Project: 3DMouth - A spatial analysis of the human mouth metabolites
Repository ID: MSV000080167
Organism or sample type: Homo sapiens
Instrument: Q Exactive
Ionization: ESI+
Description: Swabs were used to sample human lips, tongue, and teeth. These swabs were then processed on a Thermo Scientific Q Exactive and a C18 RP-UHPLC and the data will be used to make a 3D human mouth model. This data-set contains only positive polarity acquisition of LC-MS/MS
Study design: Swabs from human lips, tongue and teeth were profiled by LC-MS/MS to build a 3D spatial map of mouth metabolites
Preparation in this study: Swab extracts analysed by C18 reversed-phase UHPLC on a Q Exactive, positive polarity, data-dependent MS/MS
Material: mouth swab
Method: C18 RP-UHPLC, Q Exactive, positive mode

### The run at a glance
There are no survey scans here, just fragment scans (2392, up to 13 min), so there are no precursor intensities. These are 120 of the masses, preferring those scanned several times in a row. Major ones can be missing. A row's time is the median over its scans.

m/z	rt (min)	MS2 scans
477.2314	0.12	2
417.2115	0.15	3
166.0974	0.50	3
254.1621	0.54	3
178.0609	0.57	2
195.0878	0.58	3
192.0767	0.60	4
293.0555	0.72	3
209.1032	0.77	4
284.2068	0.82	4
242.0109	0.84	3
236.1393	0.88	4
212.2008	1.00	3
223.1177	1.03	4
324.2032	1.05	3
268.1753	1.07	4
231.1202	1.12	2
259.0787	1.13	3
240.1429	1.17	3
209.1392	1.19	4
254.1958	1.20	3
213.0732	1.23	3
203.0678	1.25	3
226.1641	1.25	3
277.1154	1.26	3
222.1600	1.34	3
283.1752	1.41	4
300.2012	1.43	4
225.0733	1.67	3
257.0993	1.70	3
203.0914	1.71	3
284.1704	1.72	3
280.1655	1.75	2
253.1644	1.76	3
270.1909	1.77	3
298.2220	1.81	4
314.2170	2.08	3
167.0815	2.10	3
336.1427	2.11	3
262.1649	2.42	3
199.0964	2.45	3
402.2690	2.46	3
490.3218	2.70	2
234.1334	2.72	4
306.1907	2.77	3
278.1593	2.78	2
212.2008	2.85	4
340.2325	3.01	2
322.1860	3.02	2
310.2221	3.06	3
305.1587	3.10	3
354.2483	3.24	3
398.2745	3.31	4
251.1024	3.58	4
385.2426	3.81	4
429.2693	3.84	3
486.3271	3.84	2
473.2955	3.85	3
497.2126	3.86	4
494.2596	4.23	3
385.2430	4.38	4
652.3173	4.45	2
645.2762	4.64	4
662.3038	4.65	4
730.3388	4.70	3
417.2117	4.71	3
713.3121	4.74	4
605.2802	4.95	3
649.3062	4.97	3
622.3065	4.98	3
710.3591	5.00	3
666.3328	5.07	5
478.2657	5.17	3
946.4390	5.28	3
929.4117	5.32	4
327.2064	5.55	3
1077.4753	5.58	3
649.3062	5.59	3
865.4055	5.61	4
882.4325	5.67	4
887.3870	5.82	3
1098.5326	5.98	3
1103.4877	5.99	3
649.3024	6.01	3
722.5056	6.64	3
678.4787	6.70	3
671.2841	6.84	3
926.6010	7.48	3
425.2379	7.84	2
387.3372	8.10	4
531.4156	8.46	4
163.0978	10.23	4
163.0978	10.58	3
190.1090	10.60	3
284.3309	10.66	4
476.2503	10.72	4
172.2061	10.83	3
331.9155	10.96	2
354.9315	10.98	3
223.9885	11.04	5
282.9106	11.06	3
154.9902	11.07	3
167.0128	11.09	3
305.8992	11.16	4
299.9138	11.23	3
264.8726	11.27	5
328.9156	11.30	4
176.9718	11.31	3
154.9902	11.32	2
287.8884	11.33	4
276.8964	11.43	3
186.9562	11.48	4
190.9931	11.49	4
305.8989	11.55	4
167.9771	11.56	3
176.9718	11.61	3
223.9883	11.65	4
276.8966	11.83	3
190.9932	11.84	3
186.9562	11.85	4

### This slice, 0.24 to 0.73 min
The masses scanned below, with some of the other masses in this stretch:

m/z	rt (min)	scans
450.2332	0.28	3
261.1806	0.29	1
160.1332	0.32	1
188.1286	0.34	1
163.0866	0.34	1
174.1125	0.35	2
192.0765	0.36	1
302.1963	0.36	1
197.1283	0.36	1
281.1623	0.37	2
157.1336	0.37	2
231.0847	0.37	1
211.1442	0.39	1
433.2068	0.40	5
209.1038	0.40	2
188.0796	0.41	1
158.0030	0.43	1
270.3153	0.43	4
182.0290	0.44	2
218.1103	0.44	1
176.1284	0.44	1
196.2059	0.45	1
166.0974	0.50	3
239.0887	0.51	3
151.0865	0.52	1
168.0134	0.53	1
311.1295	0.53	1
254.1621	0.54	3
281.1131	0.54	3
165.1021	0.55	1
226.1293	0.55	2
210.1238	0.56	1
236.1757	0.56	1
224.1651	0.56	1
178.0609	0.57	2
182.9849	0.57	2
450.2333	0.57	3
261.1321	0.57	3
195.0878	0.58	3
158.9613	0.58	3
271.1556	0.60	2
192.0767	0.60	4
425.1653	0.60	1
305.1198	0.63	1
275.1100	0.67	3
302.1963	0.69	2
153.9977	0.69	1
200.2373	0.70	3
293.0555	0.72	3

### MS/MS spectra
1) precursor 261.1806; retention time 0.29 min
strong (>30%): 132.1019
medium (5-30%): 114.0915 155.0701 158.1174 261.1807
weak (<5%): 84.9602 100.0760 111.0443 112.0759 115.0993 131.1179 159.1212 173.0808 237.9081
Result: Best ion formula, uncertain: C12H25N2O4+.
Assigned peaks: 114.0915 = C6H12NO+; 132.1019 = C6H14NO2+; 158.1174 = C8H16NO2+; 261.1807 = C12H25N2O4+ precursor

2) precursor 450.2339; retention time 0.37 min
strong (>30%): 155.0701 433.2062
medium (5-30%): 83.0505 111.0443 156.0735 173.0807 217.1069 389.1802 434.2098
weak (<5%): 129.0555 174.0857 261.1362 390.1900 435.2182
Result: [M+NH4]+ of C20H32O10, probably 1,4,7,14,17,20-hexaoxacyclohexacosane-8,13,21,26-tetrone, O=C1CCCCC(=O)OCCOCCOC(=O)CCCCC(=O)OCCOCCO1.
Assigned peaks: 83.0505 = C5H7O+; 111.0443 = C6H7O2+; 217.1069 = C10H17O5+; 389.1802 = C18H29O9+ (loss of C2H7NO); 433.2062 = C20H33O10+ (loss of NH3)
Possible structures for C20H32O10 [M+NH4]+ (probability): 1,4,7,14,17,20-hexaoxacyclohexacosane-8,13,21,26-tetrone, O=C1CCCCC(=O)OCCOCCOC(=O)CCCCC(=O)OCCOCCO1, p=0.74; none of these, p=0.26

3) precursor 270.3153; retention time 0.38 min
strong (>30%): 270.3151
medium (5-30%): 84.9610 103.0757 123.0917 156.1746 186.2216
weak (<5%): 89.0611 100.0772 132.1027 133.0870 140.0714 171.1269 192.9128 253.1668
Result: Best ion formula, uncertain: C18H40N+.

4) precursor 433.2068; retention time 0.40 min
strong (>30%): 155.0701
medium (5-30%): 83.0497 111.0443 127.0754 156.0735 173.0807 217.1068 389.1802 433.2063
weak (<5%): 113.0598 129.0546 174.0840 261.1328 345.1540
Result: [M+H]+ of C20H32O10; best candidate, uncertain: 1,4,7,14,17,20-hexaoxacyclohexacosane-8,13,21,26-tetrone, O=C1CCCCC(=O)OCCOCCOC(=O)CCCCC(=O)OCCOCCO1.
Assigned peaks: 83.0497 = C5H7O+; 111.0443 = C6H7O2+; 127.0754 = C7H11O2+; 129.0546 = C6H9O3+; 217.1068 = C10H17O5+; 389.1802 = C18H29O9+ (loss of C2H4O); 433.2063 = C20H33O10+ precursor
Possible structures for C20H32O10 [M+H]+ (probability): 1,4,7,14,17,20-hexaoxacyclohexacosane-8,13,21,26-tetrone, O=C1CCCCC(=O)OCCOCCOC(=O)CCCCC(=O)OCCOCCO1, p=0.67; none of these, p=0.33

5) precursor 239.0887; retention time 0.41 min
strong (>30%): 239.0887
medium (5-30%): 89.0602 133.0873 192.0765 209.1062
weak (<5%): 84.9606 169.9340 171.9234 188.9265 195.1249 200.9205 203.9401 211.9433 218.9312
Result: Best ion formula, uncertain: C10H16NaO5+. Another ion of the same compound would help confirm this.
Assigned peaks: 89.0602 = C4H9O2+; 239.0887 = C10H16NaO5+ precursor

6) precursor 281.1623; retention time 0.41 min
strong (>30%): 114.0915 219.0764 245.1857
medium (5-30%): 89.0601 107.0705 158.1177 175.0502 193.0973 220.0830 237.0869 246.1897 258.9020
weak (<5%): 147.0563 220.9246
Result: Best ion formula, uncertain: C12H25O7+. The call may need more than this one scan. Some main peaks are unassigned, so the spectrum may be mixed.

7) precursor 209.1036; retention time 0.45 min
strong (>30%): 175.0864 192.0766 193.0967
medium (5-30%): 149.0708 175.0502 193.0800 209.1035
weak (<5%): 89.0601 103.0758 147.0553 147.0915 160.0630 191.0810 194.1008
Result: C9H13N4O2+; most likely C9H12N4O2 as [M+H]+. No structure assigned. Some main peaks are unassigned, so the spectrum may be mixed.

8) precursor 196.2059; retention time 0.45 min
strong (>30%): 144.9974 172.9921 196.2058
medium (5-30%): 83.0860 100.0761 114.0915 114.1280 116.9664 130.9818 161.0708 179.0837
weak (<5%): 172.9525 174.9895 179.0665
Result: Ion formula C13H26N+; adduct and structure open. A better scan would help confirm this.

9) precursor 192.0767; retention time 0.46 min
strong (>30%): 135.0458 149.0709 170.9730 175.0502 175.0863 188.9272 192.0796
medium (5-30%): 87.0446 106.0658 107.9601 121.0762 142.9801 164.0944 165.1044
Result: C9H10N3O2+; most likely C9H9N3O2 as [M+H]+. No structure assigned.
Assigned peaks: 87.0446 = C4H7O2+; 106.0658 = C7H8N+ (loss of C2H2N2O2); 121.0762 = C7H9N2+ (loss of C2HNO2); 135.0458 = C8H7O2+ (loss of CH3N3); 149.0709 = C8H9N2O+ (loss of HNCO); 175.0502 = C9H7N2O2+ (loss of NH3); 192.0796 = C9H10N3O2+ precursor

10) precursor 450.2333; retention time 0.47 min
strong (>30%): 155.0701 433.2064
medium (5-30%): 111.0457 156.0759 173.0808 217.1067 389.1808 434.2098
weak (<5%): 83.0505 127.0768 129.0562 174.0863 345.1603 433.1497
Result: [M+NH4]+ of C20H32O10, probably 1,4,7,14,17,20-hexaoxacyclohexacosane-8,13,21,26-tetrone, O=C1CCCCC(=O)OCCOCCOC(=O)CCCCC(=O)OCCOCCO1.
Assigned peaks: 83.0505 = C5H7O+; 111.0457 = C6H7O2+; 129.0562 = C6H9O3+; 217.1067 = C10H17O5+; 389.1808 = C18H29O9+ (loss of C2H7NO); 433.2064 = C20H33O10+ (loss of NH3)
Possible structures for C20H32O10 [M+NH4]+ (probability): 1,4,7,14,17,20-hexaoxacyclohexacosane-8,13,21,26-tetrone, O=C1CCCCC(=O)OCCOCCOC(=O)CCCCC(=O)OCCOCCO1, p=0.74; none of these, p=0.26

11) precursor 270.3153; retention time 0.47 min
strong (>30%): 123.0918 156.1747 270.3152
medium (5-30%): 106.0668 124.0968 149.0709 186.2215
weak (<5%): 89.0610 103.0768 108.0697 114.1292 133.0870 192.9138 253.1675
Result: Best ion formula, uncertain: C18H40N+. A better scan would help confirm this.

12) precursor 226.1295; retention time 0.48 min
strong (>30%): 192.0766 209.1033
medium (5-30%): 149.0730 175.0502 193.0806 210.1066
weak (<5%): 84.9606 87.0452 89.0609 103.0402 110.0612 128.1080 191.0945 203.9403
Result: Best ion formula, uncertain: C9H16N5O2+. Some main peaks are unassigned, so the spectrum may be mixed.

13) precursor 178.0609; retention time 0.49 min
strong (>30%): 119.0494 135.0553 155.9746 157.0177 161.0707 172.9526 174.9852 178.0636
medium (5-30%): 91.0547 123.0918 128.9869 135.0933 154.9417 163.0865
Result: C8H8N3O2+; most likely C8H7N3O2 as [M+H]+. No structure assigned. Some main peaks are unassigned, so the spectrum may be mixed.

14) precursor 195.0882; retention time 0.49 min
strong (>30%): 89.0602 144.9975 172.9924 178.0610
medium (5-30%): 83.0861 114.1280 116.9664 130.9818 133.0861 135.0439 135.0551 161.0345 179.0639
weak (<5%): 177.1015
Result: Comes out with scan 13, and the two masses fit one molecule, C8H7N3O2, as [M+H]+ there and [M+NH4]+ here. That would make the ion C8H11N4O2+.

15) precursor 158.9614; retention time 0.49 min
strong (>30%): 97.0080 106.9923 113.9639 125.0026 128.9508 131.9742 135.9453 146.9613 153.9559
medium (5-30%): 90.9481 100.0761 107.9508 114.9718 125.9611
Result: Reads as salt cluster ion.

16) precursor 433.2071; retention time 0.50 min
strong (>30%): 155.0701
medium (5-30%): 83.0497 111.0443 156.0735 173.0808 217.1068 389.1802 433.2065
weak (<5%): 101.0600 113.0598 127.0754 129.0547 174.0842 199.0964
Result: [M+H]+ of C20H32O10; best candidate, uncertain: 1,4,7,14,17,20-hexaoxacyclohexacosane-8,13,21,26-tetrone, O=C1CCCCC(=O)OCCOCCOC(=O)CCCCC(=O)OCCOCCO1.
Assigned peaks: 83.0497 = C5H7O+; 111.0443 = C6H7O2+; 127.0754 = C7H11O2+; 129.0547 = C6H9O3+; 217.1068 = C10H17O5+; 389.1802 = C18H29O9+ (loss of C2H4O); 433.2065 = C20H33O10+ precursor
Possible structures for C20H32O10 [M+H]+ (probability): 1,4,7,14,17,20-hexaoxacyclohexacosane-8,13,21,26-tetrone, O=C1CCCCC(=O)OCCOCCOC(=O)CCCCC(=O)OCCOCCO1, p=0.67; none of these, p=0.33

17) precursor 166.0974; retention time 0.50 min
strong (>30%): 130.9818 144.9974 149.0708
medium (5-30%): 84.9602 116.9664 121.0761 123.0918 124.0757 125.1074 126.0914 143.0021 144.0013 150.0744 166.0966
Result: C8H12N3O+; most likely C8H11N3O as [M+H]+. No structure assigned.
Assigned peaks: 121.0761 = C7H9N2+ (loss of CH3NO); 123.0918 = C7H11N2+ (loss of HNCO); 124.0757 = C7H10NO+ (loss of CH2N2); 126.0914 = C7H12NO+ (loss of CN2); 149.0708 = C8H9N2O+ (loss of NH3); 166.0966 = C8H12N3O+ precursor

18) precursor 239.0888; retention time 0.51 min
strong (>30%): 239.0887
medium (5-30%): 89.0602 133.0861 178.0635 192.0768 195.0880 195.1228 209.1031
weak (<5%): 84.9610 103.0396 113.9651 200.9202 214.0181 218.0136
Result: [M+Na]+ of C10H16O5; best candidate, uncertain: Lactone G (AA-DEG), O=C1CCCCC(=O)OCCOCCO1. Another ion of the same compound would help confirm this.
Assigned peaks: 89.0602 = C4H9O2+; 103.0396 = C4H7O3+; 239.0887 = C10H16NaO5+ precursor

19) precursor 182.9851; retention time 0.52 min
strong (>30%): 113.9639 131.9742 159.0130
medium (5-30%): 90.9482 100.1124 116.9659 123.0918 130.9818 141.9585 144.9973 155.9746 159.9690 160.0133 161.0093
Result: Reads as inorganic or metal-containing ion.

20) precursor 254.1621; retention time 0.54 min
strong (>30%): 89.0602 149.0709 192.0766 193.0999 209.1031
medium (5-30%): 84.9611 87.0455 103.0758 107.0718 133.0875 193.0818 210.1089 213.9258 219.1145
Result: Losses from the precursor: C2H7N to 209.1031. Fragments with one fitting formula: 89.0602 C4H9O2+. Often a marker: 89.0602 (polyethylene glycol unit); isomers are possible. No formula scored well. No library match.

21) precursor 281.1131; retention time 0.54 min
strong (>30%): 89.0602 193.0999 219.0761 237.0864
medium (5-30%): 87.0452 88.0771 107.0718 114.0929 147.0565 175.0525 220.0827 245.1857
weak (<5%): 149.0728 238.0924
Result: Best ion formula, uncertain: C13H17N2O5+. A better scan would help confirm this.
Assigned peaks: 87.0452 = C4H7O2+; 88.0771 = C4H10NO+; 89.0602 = C4H9O2+; 107.0718 = C4H11O3+; 114.0929 = C6H12NO+; 147.0565 = C8H7N2O+; 149.0728 = C8H9N2O+; 175.0525 = C9H7N2O2+; 193.0999 = C10H13N2O2+ (loss of C3H4O3); 219.0761 = C11H11N2O3+ (loss of C2H6O2); 237.0864 = C11H13N2O4+ (loss of C2H4O)
Possible structures for C13H18N2O6 [M+H-H2O]+ (probability): Cc1ccc(NC(=O)OCCO)cc1NC(=O)OCCO, p=0.16; none of these, p=0.84

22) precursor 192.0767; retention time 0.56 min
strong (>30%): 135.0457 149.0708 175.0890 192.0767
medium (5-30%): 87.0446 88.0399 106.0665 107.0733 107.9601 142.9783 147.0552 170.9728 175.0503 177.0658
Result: C9H10N3O2+; most likely C9H9N3O2 as [M+H]+. No structure assigned.
Assigned peaks: 87.0446 = C4H7O2+; 88.0399 = C3H6NO2+; 106.0665 = C7H8N+ (loss of C2H2N2O2); 135.0457 = C8H7O2+ (loss of CH3N3); 147.0552 = C8H7N2O+ (loss of CH3NO); 149.0708 = C8H9N2O+ (loss of HNCO); 175.0503 = C9H7N2O2+ (loss of NH3); 192.0767 = C9H10N3O2+ precursor

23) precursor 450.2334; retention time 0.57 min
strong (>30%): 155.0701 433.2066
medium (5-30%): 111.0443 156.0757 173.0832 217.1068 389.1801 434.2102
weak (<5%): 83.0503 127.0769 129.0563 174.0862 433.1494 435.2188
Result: [M+NH4]+ of C20H32O10, probably 1,4,7,14,17,20-hexaoxacyclohexacosane-8,13,21,26-tetrone, O=C1CCCCC(=O)OCCOCCOC(=O)CCCCC(=O)OCCOCCO1. Likely class: Carboxylic acids and derivatives.
Assigned peaks: 83.0503 = C5H7O+; 111.0443 = C6H7O2+; 129.0563 = C6H9O3+; 217.1068 = C10H17O5+; 389.1801 = C18H29O9+ (loss of C2H7NO); 433.2066 = C20H33O10+ (loss of NH3)
Possible structures for C20H32O10 [M+NH4]+ (probability): 1,4,7,14,17,20-hexaoxacyclohexacosane-8,13,21,26-tetrone, O=C1CCCCC(=O)OCCOCCOC(=O)CCCCC(=O)OCCOCCO1, p=0.74; none of these, p=0.26

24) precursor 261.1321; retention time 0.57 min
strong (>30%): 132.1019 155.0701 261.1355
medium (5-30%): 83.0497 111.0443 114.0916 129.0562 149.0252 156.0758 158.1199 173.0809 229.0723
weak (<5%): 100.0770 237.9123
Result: Fragments with one fitting formula: 158.1199 C8H16NO2+. No formula scored well. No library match.

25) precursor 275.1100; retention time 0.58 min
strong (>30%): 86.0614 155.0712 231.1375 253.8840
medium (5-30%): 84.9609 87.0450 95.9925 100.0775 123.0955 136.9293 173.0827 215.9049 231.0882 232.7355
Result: Fragments with one fitting formula: 87.0450 C4H7O2+, 86.0614 C4H8NO+. No formula scored well. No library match.

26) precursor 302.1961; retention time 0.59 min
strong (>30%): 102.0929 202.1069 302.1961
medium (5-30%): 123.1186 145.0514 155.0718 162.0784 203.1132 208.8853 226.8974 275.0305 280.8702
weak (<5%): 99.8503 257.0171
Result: [M+H]+ of C15H27NO5; best candidate, uncertain: CC1(C)CC(O)CC(C)(C)N1CCOC(=O)CCC(=O)O.
Assigned peaks: 102.0929 = C5H12NO+; 123.1186 = C9H15+; 145.0514 = C6H9O4+; 162.0784 = C6H12NO4+; 202.1069 = C9H16NO4+; 302.1961 = C15H28NO5+ precursor
Possible structures for C15H27NO5 [M+H]+ (probability): CC1(C)CC(O)CC(C)(C)N1CCOC(=O)CCC(=O)O, p=0.52; none of these, p=0.48

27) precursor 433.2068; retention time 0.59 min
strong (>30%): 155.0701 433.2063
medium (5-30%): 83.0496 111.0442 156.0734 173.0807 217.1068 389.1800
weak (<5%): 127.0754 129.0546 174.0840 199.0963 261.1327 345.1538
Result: [M+H]+ of C20H32O10; best candidate, uncertain: 1,4,7,14,17,20-hexaoxacyclohexacosane-8,13,21,26-tetrone, O=C1CCCCC(=O)OCCOCCOC(=O)CCCCC(=O)OCCOCCO1.
Assigned peaks: 83.0496 = C5H7O+; 111.0442 = C6H7O2+; 127.0754 = C7H11O2+; 129.0546 = C6H9O3+; 217.1068 = C10H17O5+; 389.1800 = C18H29O9+ (loss of C2H4O); 433.2063 = C20H33O10+ precursor
Possible structures for C20H32O10 [M+H]+ (probability): 1,4,7,14,17,20-hexaoxacyclohexacosane-8,13,21,26-tetrone, O=C1CCCCC(=O)OCCOCCOC(=O)CCCCC(=O)OCCOCCO1, p=0.67; none of these, p=0.33

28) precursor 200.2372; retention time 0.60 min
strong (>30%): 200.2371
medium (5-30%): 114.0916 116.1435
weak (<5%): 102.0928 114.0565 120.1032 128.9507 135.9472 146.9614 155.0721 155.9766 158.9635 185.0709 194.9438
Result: Best ion formula, uncertain: C13H30N+. A better scan would help confirm this.

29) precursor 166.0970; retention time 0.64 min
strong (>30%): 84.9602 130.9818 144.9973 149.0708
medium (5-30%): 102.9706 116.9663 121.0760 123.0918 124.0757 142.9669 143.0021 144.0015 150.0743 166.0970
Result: C8H12N3O+; most likely C8H11N3O as [M+H]+. No structure assigned. Some main peaks are unassigned, so the spectrum may be mixed.

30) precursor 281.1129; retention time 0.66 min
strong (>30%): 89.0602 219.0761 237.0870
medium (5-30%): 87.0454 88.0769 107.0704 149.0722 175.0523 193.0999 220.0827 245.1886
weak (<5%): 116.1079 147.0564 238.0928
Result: Best ion formula, uncertain: C13H17N2O5+. A better scan would help confirm this.
Assigned peaks: 87.0454 = C4H7O2+; 88.0769 = C4H10NO+; 89.0602 = C4H9O2+; 107.0704 = C4H11O3+; 147.0564 = C8H7N2O+; 149.0722 = C8H9N2O+; 175.0523 = C9H7N2O2+; 193.0999 = C10H13N2O2+ (loss of C3H4O3); 219.0761 = C11H11N2O3+ (loss of C2H6O2); 237.0870 = C11H13N2O4+ (loss of C2H4O)
Possible structures for C13H18N2O6 [M+H-H2O]+ (probability): Cc1ccc(NC(=O)OCCO)cc1NC(=O)OCCO, p=0.16; none of these, p=0.84

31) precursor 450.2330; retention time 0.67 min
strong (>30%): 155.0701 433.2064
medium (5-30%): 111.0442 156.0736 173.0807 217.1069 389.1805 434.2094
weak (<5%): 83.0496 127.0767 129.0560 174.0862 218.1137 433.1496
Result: [M+NH4]+ of C20H32O10, probably 1,4,7,14,17,20-hexaoxacyclohexacosane-8,13,21,26-tetrone, O=C1CCCCC(=O)OCCOCCOC(=O)CCCCC(=O)OCCOCCO1. Likely class: Carboxylic acids and derivatives.
Assigned peaks: 83.0496 = C5H7O+; 111.0442 = C6H7O2+; 217.1069 = C10H17O5+; 389.1805 = C18H29O9+ (loss of C2H7NO); 433.2064 = C20H33O10+ (loss of NH3)
Possible structures for C20H32O10 [M+NH4]+ (probability): 1,4,7,14,17,20-hexaoxacyclohexacosane-8,13,21,26-tetrone, O=C1CCCCC(=O)OCCOCCOC(=O)CCCCC(=O)OCCOCCO1, p=0.74; none of these, p=0.26

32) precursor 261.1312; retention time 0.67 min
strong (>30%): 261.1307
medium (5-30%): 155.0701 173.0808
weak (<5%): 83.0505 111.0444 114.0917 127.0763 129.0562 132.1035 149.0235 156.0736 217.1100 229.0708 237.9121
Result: Likely magnesium adduct ion: MgC12H19N3O2+.

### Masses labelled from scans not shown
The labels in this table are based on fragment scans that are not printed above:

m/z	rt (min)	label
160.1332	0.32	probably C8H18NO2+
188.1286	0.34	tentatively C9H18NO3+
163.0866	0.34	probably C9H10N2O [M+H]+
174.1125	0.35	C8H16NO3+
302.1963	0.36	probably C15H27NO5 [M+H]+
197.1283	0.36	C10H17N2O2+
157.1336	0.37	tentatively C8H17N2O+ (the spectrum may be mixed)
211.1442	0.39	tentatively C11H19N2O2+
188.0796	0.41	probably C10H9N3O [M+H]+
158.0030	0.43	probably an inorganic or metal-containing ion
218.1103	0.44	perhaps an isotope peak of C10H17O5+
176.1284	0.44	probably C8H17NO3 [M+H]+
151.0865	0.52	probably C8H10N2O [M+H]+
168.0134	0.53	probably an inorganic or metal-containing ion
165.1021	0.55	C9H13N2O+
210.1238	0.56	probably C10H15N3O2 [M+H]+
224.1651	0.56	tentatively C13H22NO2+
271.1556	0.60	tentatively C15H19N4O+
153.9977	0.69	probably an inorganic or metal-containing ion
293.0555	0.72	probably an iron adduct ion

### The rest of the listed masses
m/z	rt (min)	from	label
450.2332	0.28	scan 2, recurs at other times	likely 1,4,7,14,17,20-hexaoxacyclohexacosane-8,13,21,26-tetrone, C20H32O10 [M+NH4]+, usually a lab contaminant (perhaps background, or a peak's tail)
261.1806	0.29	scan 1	tentatively C12H25N2O4+
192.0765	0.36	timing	probably [M+H-NH3]+ of the molecule that gives 209.1038 (C9H12N4O2)
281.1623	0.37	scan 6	tentatively C12H25O7+ (the spectrum may be mixed)
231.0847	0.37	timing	probably [M+Na]+ of the molecule that gives 209.1038 (C9H12N4O2)
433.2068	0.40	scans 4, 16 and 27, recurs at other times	tentatively 1,4,7,14,17,20-hexaoxacyclohexacosane-8,13,21,26-tetrone, C20H32O10 [M+H]+, usually a lab contaminant (perhaps background, or a peak's tail)
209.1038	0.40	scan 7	probably C9H12N4O2 [M+H]+ (the spectrum may be mixed)
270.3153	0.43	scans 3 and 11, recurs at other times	tentatively C18H40N+ (perhaps background, or a peak's tail)
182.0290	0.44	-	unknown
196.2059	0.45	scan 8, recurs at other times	probably C13H26N+ (perhaps background, or a peak's tail)
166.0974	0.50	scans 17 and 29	probably C8H11N3O [M+H]+
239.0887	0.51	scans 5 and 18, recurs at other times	tentatively Lactone G (AA-DEG), C10H16O5 [M+Na]+, usually a lab contaminant (perhaps background, or a peak's tail)
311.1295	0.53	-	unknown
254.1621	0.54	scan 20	unknown
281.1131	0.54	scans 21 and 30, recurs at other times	tentatively C13H17N2O5+ (perhaps background, or a peak's tail)
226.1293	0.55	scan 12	tentatively C9H16N5O2+ (the spectrum may be mixed)
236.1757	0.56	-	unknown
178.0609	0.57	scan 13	probably C8H7N3O2 [M+H]+ (the spectrum may be mixed)
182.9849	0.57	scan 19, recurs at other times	probably an inorganic or metal-containing ion (perhaps background, or a peak's tail)
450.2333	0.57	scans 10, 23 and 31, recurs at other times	likely 1,4,7,14,17,20-hexaoxacyclohexacosane-8,13,21,26-tetrone, C20H32O10 [M+NH4]+, usually a lab contaminant (perhaps background, or a peak's tail)
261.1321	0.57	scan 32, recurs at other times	probably a magnesium adduct ion (perhaps background, or a peak's tail)
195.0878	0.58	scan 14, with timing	probably [M+NH4]+ of the molecule that gives 178.0609 (C8H7N3O2)
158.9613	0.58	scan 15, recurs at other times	probably a salt cluster ion (perhaps background, or a peak's tail)
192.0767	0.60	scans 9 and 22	probably C9H9N3O2 [M+H]+
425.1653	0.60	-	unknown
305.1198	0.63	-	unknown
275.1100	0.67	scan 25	unknown
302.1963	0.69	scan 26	tentatively CC1(C)CC(O)CC(C)(C)N1CCOC(=O)CCC(=O)O, C15H27NO5 [M+H]+, usually a lab contaminant
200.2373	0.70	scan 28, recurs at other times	tentatively C13H30N+ (perhaps background, or a peak's tail)

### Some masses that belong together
- At 0.40 min, 3 masses probably come from one molecule, C9H12N4O2: 209.1038 [M+H]+, 231.0847 [M+Na]+ and 192.0765 [M+H-NH3]+.
- At 0.57 min, 2 masses probably come from one molecule, C8H7N3O2: 178.0609 [M+H]+ and 195.0878 [M+NH4]+.